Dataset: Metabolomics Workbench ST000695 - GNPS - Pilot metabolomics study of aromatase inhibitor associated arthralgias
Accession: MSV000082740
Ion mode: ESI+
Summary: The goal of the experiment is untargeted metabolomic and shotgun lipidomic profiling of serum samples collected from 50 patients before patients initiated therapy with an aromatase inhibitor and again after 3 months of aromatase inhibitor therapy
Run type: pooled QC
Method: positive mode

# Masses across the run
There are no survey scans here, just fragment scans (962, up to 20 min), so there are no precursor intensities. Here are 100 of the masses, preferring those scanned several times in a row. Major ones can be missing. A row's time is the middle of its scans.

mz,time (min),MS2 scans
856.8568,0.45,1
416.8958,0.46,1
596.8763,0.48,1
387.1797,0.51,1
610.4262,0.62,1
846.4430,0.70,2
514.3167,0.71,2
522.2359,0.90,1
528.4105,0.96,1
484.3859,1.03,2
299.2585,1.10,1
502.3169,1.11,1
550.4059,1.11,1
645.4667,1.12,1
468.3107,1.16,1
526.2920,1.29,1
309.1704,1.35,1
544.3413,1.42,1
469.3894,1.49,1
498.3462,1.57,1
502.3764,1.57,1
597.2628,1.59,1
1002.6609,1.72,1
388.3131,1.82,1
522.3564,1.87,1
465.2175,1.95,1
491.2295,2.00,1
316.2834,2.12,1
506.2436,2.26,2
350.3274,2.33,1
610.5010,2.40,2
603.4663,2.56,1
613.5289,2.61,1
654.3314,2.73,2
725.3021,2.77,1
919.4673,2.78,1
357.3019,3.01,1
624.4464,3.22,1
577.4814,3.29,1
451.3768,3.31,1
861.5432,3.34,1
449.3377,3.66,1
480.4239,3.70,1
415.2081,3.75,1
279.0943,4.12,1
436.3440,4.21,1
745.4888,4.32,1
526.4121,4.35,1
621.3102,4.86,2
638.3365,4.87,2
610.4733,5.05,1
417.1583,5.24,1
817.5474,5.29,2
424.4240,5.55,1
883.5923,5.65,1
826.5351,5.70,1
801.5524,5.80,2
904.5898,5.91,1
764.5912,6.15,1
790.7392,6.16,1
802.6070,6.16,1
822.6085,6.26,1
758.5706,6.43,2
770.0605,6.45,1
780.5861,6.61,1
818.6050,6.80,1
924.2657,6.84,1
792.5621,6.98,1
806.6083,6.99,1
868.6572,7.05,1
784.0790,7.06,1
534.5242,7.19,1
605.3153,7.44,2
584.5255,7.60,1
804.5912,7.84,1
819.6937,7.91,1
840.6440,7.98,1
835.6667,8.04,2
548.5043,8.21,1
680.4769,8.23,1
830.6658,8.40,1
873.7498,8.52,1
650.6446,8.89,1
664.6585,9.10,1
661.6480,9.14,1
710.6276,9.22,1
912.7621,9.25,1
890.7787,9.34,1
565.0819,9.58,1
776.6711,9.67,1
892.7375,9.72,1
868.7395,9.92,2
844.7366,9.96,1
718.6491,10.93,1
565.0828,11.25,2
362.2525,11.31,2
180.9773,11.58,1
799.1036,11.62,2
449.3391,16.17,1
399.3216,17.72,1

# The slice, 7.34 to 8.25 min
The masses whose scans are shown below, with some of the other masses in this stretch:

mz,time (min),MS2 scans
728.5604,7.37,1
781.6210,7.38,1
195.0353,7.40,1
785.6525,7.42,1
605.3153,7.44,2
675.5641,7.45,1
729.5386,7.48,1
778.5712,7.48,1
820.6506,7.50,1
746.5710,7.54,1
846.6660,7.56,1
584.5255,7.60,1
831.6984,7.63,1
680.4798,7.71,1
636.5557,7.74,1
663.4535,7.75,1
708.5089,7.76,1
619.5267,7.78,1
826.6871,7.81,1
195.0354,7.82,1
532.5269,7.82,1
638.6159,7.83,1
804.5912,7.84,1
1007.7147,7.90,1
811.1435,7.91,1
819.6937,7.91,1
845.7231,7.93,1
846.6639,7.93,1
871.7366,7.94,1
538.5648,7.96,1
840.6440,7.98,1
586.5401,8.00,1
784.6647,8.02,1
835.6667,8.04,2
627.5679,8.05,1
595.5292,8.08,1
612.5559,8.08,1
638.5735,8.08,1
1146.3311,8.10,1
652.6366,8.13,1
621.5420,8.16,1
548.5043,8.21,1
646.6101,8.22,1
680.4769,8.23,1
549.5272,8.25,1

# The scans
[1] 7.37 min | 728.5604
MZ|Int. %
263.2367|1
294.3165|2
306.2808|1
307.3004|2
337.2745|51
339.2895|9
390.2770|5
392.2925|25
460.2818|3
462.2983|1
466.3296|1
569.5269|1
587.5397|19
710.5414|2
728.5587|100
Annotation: Tentatively the lipid PE O-36:3 (C41H78NO7P, [M+H]+).
Fragment ions:
  307.3004 = C21H39O+
  337.2745 = C21H37O3+
  339.2895 = C21H39O3+
  390.2770 = C20H41NO4P+
  392.2925 = C20H43NO4P+
  460.2818 = C23H43NO6P+
  587.5397 = C39H71O3+
  728.5587 = precursor

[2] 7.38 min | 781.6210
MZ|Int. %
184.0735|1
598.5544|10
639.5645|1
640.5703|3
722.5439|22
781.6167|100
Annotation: Likely formula C43H87N2O6P ([M+Na]+, ion C43H87N2NaO6P+). Class: Sphingolipids.
Fragment ions:
  722.5439 = C40H78NNaO6P+ loss of C3H9N
  781.6167 = precursor

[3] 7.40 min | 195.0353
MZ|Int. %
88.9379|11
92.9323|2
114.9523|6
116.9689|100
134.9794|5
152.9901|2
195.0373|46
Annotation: Reads as inorganic or metal-containing ion.

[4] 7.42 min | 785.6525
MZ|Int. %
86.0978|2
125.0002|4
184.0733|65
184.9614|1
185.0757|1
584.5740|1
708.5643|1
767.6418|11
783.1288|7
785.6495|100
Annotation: sphingomyelin; SM 40:2;O2; C45H89N2O6P; [M+H]+. Sum composition; the individual chains are not resolved.
Fragment ions:
  125.0002 = C2H6O4P+
  184.0733 = C5H15NO4P+
  767.6418 = C45H88N2O5P+ loss of H2O
  785.6495 = precursor

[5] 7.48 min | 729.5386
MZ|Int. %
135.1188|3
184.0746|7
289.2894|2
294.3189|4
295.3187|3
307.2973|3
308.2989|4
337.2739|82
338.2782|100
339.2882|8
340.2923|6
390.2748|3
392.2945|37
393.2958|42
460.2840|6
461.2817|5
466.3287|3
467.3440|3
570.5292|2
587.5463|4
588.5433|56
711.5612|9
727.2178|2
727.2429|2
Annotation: Tentative composition C41H78O8P+. The call may need more than this one scan.
Fragment ions:
  337.2739 = C21H37O3+
  339.2882 = C21H39O3+
  392.2945 = C24H40O4+•

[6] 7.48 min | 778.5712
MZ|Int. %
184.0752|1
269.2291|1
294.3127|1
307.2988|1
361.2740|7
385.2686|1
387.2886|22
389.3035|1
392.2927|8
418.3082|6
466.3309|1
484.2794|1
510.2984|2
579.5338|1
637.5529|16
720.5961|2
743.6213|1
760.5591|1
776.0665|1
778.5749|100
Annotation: Tentatively the lipid PE O-40:6 (C45H80NO7P, [M+H]+).
Fragment ions:
  361.2740 = C23H37O3+
  387.2886 = C25H39O3+
  392.2927 = C20H43NO4P+
  418.3082 = C22H45NO4P+
  466.3309 = C23H49NO6P+
  510.2984 = C27H45NO6P+
  579.5338 = C37H71O4+
  778.5749 = precursor

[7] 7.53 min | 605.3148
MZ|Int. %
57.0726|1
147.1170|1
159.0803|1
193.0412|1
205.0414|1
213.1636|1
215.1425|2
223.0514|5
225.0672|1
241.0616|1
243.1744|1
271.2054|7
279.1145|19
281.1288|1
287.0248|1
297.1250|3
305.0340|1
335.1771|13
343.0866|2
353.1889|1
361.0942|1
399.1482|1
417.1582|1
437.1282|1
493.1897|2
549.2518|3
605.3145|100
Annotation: Putatively Bis (2,4-di-tert-butylphenyl) pentaerythritol diphosphite (C33H50O6P2, [M+H]+): CC(C)(C)c1ccc(OP2OCC3(CO2)COP(Oc2ccc(C(C)(C)C)cc2C(C)(C)C)OC3)c(C(C)(C)C)c1.
Fragment ions:
  159.0803 = C11H11O+
  213.1636 = C16H21+
  215.1425 = C15H19O+
  243.1744 = C17H23O+
  271.2054 = C19H27O+
  605.3145 = precursor

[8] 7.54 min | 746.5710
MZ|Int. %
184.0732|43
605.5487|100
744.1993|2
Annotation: Ion formula C41H81NO8P+; adduct and structure open. Class: Glycerophospholipids.
Fragment ions:
  184.0732 = C5H15NO4P+
  605.5487 = C39H73O4+

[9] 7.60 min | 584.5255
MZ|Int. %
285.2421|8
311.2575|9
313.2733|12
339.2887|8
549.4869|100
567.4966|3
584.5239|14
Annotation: Likely formula C35H66O5 ([M+NH4]+, ion C35H70NO5+). Class: Glycerolipids.
Fragment ions:
  285.2421 = C17H33O3+
  311.2575 = C19H35O3+
  313.2733 = C19H37O3+
  339.2887 = C21H39O3+
  549.4869 = C35H65O4+ loss of H2O + NH3
  584.5239 = precursor

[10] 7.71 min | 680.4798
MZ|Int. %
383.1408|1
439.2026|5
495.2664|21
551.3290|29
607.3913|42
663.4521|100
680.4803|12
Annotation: Likely Tris(2,4-di-tert-butylphenyl)phosphate, CC(C)(C)c1ccc(OP(=O)(Oc2ccc(C(C)(C)C)cc2C(C)(C)C)Oc2ccc(C(C)(C)C)cc2C(C)(C)C)c(C(C)(C)C)c1 or a close isomer (C42H63O4P, [M+NH4]+). Class: Organic phosphoric acids and derivatives.
Fragment ions:
  439.2026 = C26H32O4P+
  495.2664 = C30H40O4P+
  551.3290 = C34H48O4P+
  607.3913 = C38H56O4P+ loss of C4H11N
  663.4521 = C42H64O4P+ loss of NH3
  680.4803 = precursor
Ranked candidates for C42H63O4P [M+NH4]+:
  Tris(2,4-di-tert-butylphenyl)phosphate, CC(C)(C)c1ccc(OP(=O)(Oc2ccc(C(C)(C)C)cc2C(C)(C)C)Oc2ccc(C(C)(C)C)cc2C(C)(C)C)c(C(C)(C)C)c1, p=36%
  tris(3,5-ditert-butylphenyl) phosphate, CC(C)(C)c1cc(OP(=O)(Oc2cc(C(C)(C)C)cc(C(C)(C)C)c2)Oc2cc(C(C)(C)C)cc(C(C)(C)C)c2)cc(C(C)(C)C)c1, p=4%
  something else, p=60%

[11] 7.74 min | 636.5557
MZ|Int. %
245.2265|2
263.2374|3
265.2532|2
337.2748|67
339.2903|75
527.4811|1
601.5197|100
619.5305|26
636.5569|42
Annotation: Level 3: DG 18:1_18:2 | C39H70O5 | [M+NH4]+.
Fragment ions:
  337.2748 = C21H37O3+
  339.2903 = C21H39O3+
  601.5197 = C39H69O4+ loss of H2O + NH3
  619.5305 = C39H71O5+ loss of NH3
  636.5569 = precursor

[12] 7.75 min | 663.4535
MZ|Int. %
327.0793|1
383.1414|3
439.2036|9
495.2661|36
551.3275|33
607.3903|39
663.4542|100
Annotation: Appears at about the same time as scan 10, and the two masses fit one molecule, C42H63O4P, as [M+NH4]+ there and [M+H]+ here. Neutral formula C42H63O4P ([M+H]+); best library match Tris(2,4-di-tert-butylphenyl)phosphate, SMILES CC(C)(C)c1ccc(OP(=O)(Oc2ccc(C(C)(C)C)cc2C(C)(C)C)Oc2ccc(C(C)(C)C)cc2C(C)(C)C)c(C(C)(C)C)c1.
Fragment ions:
  383.1414 = C22H24O4P+
  439.2036 = C26H32O4P+
  495.2661 = C30H40O4P+
  551.3275 = C34H48O4P+
  607.3903 = C38H56O4P+ loss of C4H8
  663.4542 = precursor

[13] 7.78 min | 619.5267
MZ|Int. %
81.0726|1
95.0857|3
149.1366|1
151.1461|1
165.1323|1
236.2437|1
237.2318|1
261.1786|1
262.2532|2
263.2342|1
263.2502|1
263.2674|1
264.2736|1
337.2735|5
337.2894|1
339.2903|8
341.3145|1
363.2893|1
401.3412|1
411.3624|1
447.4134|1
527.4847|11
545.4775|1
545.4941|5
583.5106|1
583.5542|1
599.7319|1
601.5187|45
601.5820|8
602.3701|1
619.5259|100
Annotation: Elutes with scan 11, and together they fit one molecule, C39H70O5, as [M+NH4]+ there and [M+H]+ here. Going by this scan only: Losses from the precursor: H2O to 601.5187. Low-mass fragments fit 95.0857 C7H11+. No formula scored well. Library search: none.

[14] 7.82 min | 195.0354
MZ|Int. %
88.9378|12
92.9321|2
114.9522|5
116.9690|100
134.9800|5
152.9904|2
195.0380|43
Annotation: Reads as inorganic or metal-containing ion.

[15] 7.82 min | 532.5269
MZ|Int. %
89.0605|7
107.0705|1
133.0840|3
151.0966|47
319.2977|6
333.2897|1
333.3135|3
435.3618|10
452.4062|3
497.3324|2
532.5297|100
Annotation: Tentative composition C32H70NO4+. A better scan would help confirm this.
Fragment ions:
  151.0966 = C6H15O4+
  532.5297 = precursor
Ranked candidates for C32H66O4 [M+NH4]+:
  2-[2-(2-hexacosoxyethoxy)ethoxy]ethanol, CCCCCCCCCCCCCCCCCCCCCCCCCCOCCOCCOCCO, p=23%
  1-[2-[2-(2-tridecoxyethoxy)ethoxy]ethoxy]tridecane, CCCCCCCCCCCCCOCCOCCOCCOCCCCCCCCCCCCC, p=3%
  something else, p=74%

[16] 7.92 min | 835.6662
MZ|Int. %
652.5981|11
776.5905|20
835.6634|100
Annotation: [M+Na]+ of SM 42:2;O2, C47H93N2O6P.
Fragment ions:
  776.5905 = C44H84NNaO6P+ loss of C3H9N
  835.6634 = precursor

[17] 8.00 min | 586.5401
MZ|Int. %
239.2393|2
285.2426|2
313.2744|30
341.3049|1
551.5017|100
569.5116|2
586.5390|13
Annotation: [M+NH4]+ of DG 16:0_16:0, C35H68O5 (rule-based lipid annotation). Branching and the place of the chain on the backbone are not determined.
Fragment ions:
  313.2744 = C19H37O3+
  551.5017 = C35H67O4+ loss of H2O + NH3
  586.5390 = precursor

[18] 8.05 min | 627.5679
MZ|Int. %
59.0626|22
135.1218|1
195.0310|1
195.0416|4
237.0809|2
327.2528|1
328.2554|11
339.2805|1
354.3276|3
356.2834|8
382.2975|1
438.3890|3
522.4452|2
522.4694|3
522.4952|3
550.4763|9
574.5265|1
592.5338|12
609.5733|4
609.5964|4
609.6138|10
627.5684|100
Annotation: Ion formula C37H75N2O5+; adduct and structure open. This ion alone may not settle the call.

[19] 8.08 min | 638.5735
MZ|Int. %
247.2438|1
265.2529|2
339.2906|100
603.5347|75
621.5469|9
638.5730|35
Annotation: Level 3: DG 18:1_18:1 | C39H72O5 | [M+NH4]+. Chain lengths come from the fragments; sn-positions and double-bond positions are open.
Fragment ions:
  339.2906 = C21H39O3+
  603.5347 = C39H71O4+ loss of H2O + NH3
  621.5469 = C39H73O5+ loss of NH3
  638.5730 = precursor

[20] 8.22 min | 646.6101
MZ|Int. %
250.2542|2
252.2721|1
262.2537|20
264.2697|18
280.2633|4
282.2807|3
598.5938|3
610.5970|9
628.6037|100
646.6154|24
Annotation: Likely formula C42H79NO3 ([M+H]+, ion C42H80NO3+). Class: Sphingolipids.
Fragment ions:
  262.2537 = C18H32N+
  264.2697 = C18H34N+
  610.5970 = C42H76NO+ loss of 2 H2O
  628.6037 = C42H78NO2+ loss of H2O
  646.6154 = precursor

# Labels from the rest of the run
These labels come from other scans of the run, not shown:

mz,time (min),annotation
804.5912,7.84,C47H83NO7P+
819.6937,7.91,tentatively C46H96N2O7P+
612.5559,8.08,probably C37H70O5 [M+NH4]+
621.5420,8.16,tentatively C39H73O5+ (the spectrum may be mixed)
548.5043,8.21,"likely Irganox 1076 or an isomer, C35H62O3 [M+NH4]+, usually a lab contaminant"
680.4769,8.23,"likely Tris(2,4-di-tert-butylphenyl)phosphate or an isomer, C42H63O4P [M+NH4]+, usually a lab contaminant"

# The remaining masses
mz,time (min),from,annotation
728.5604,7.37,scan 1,"tentatively PE O-36:3, C41H78NO7P [M+H]+"
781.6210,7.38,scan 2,probably C43H87N2O6P [M+Na]+
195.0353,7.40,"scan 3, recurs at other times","probably an inorganic or metal-containing ion (perhaps background, or a peak's tail)"
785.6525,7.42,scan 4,"SM 40:2;O2, C45H89N2O6P [M+H]+"
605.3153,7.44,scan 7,"putatively Bis (2,4-di-tert-butylphenyl) pentaerythritol diphosphite, C33H50O6P2 [M+H]+, usually a lab contaminant"
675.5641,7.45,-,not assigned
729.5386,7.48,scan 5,tentatively C41H78O8P+
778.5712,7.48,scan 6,"tentatively PE O-40:6, C45H80NO7P [M+H]+"
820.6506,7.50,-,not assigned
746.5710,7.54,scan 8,C41H81NO8P+
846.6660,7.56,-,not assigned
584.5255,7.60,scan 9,probably C35H66O5 [M+NH4]+
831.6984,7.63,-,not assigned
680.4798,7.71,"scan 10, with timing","probably [M+NH4]+ of the molecule that gives 663.4535 (putatively Tris(2,4-di-tert-butylphenyl)phosphate), usually a lab contaminant"
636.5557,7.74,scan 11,"DG 18:1_18:2, C39H70O5 [M+NH4]+"
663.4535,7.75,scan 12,"putatively Tris(2,4-di-tert-butylphenyl)phosphate, C42H63O4P [M+H]+, usually a lab contaminant"
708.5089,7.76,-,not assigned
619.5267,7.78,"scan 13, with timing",probably [M+H]+ of the molecule that gives 636.5557 (DG 18:1_18:2)
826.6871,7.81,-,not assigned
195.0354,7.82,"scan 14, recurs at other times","probably an inorganic or metal-containing ion (perhaps background, or a peak's tail)"
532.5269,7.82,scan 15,tentatively C32H70NO4+
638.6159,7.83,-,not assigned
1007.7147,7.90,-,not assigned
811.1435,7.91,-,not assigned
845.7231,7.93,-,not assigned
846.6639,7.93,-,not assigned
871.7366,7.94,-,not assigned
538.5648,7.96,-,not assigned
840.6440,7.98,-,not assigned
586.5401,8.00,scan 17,"DG 16:0_16:0, C35H68O5 [M+NH4]+"
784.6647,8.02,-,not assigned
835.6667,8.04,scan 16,"SM 42:2;O2, C47H93N2O6P [M+Na]+"
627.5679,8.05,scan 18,probably C37H75N2O5+
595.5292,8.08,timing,probably [M+H]+ of the molecule that gives 612.5559 (C37H70O5)
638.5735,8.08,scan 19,"DG 18:1_18:1, C39H72O5 [M+NH4]+"
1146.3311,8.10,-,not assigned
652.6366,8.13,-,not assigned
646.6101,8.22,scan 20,probably C42H79NO3 [M+H]+
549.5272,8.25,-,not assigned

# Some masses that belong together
- At 7.74 min, 2 masses probably come from one molecule, DG 18:1_18:2 (C39H70O5): 636.5557 [M+NH4]+ and 619.5267 [M+H]+.
- At 7.75 min, 2 masses probably come from one molecule, putatively Tris(2,4-di-tert-butylphenyl)phosphate (C42H63O4P), usually a lab contaminant: 663.4535 [M+H]+ and 680.4798 [M+NH4]+.
- At 8.08 min, 2 masses probably come from one molecule, C37H70O5: 612.5559 [M+NH4]+ and 595.5292 [M+H]+.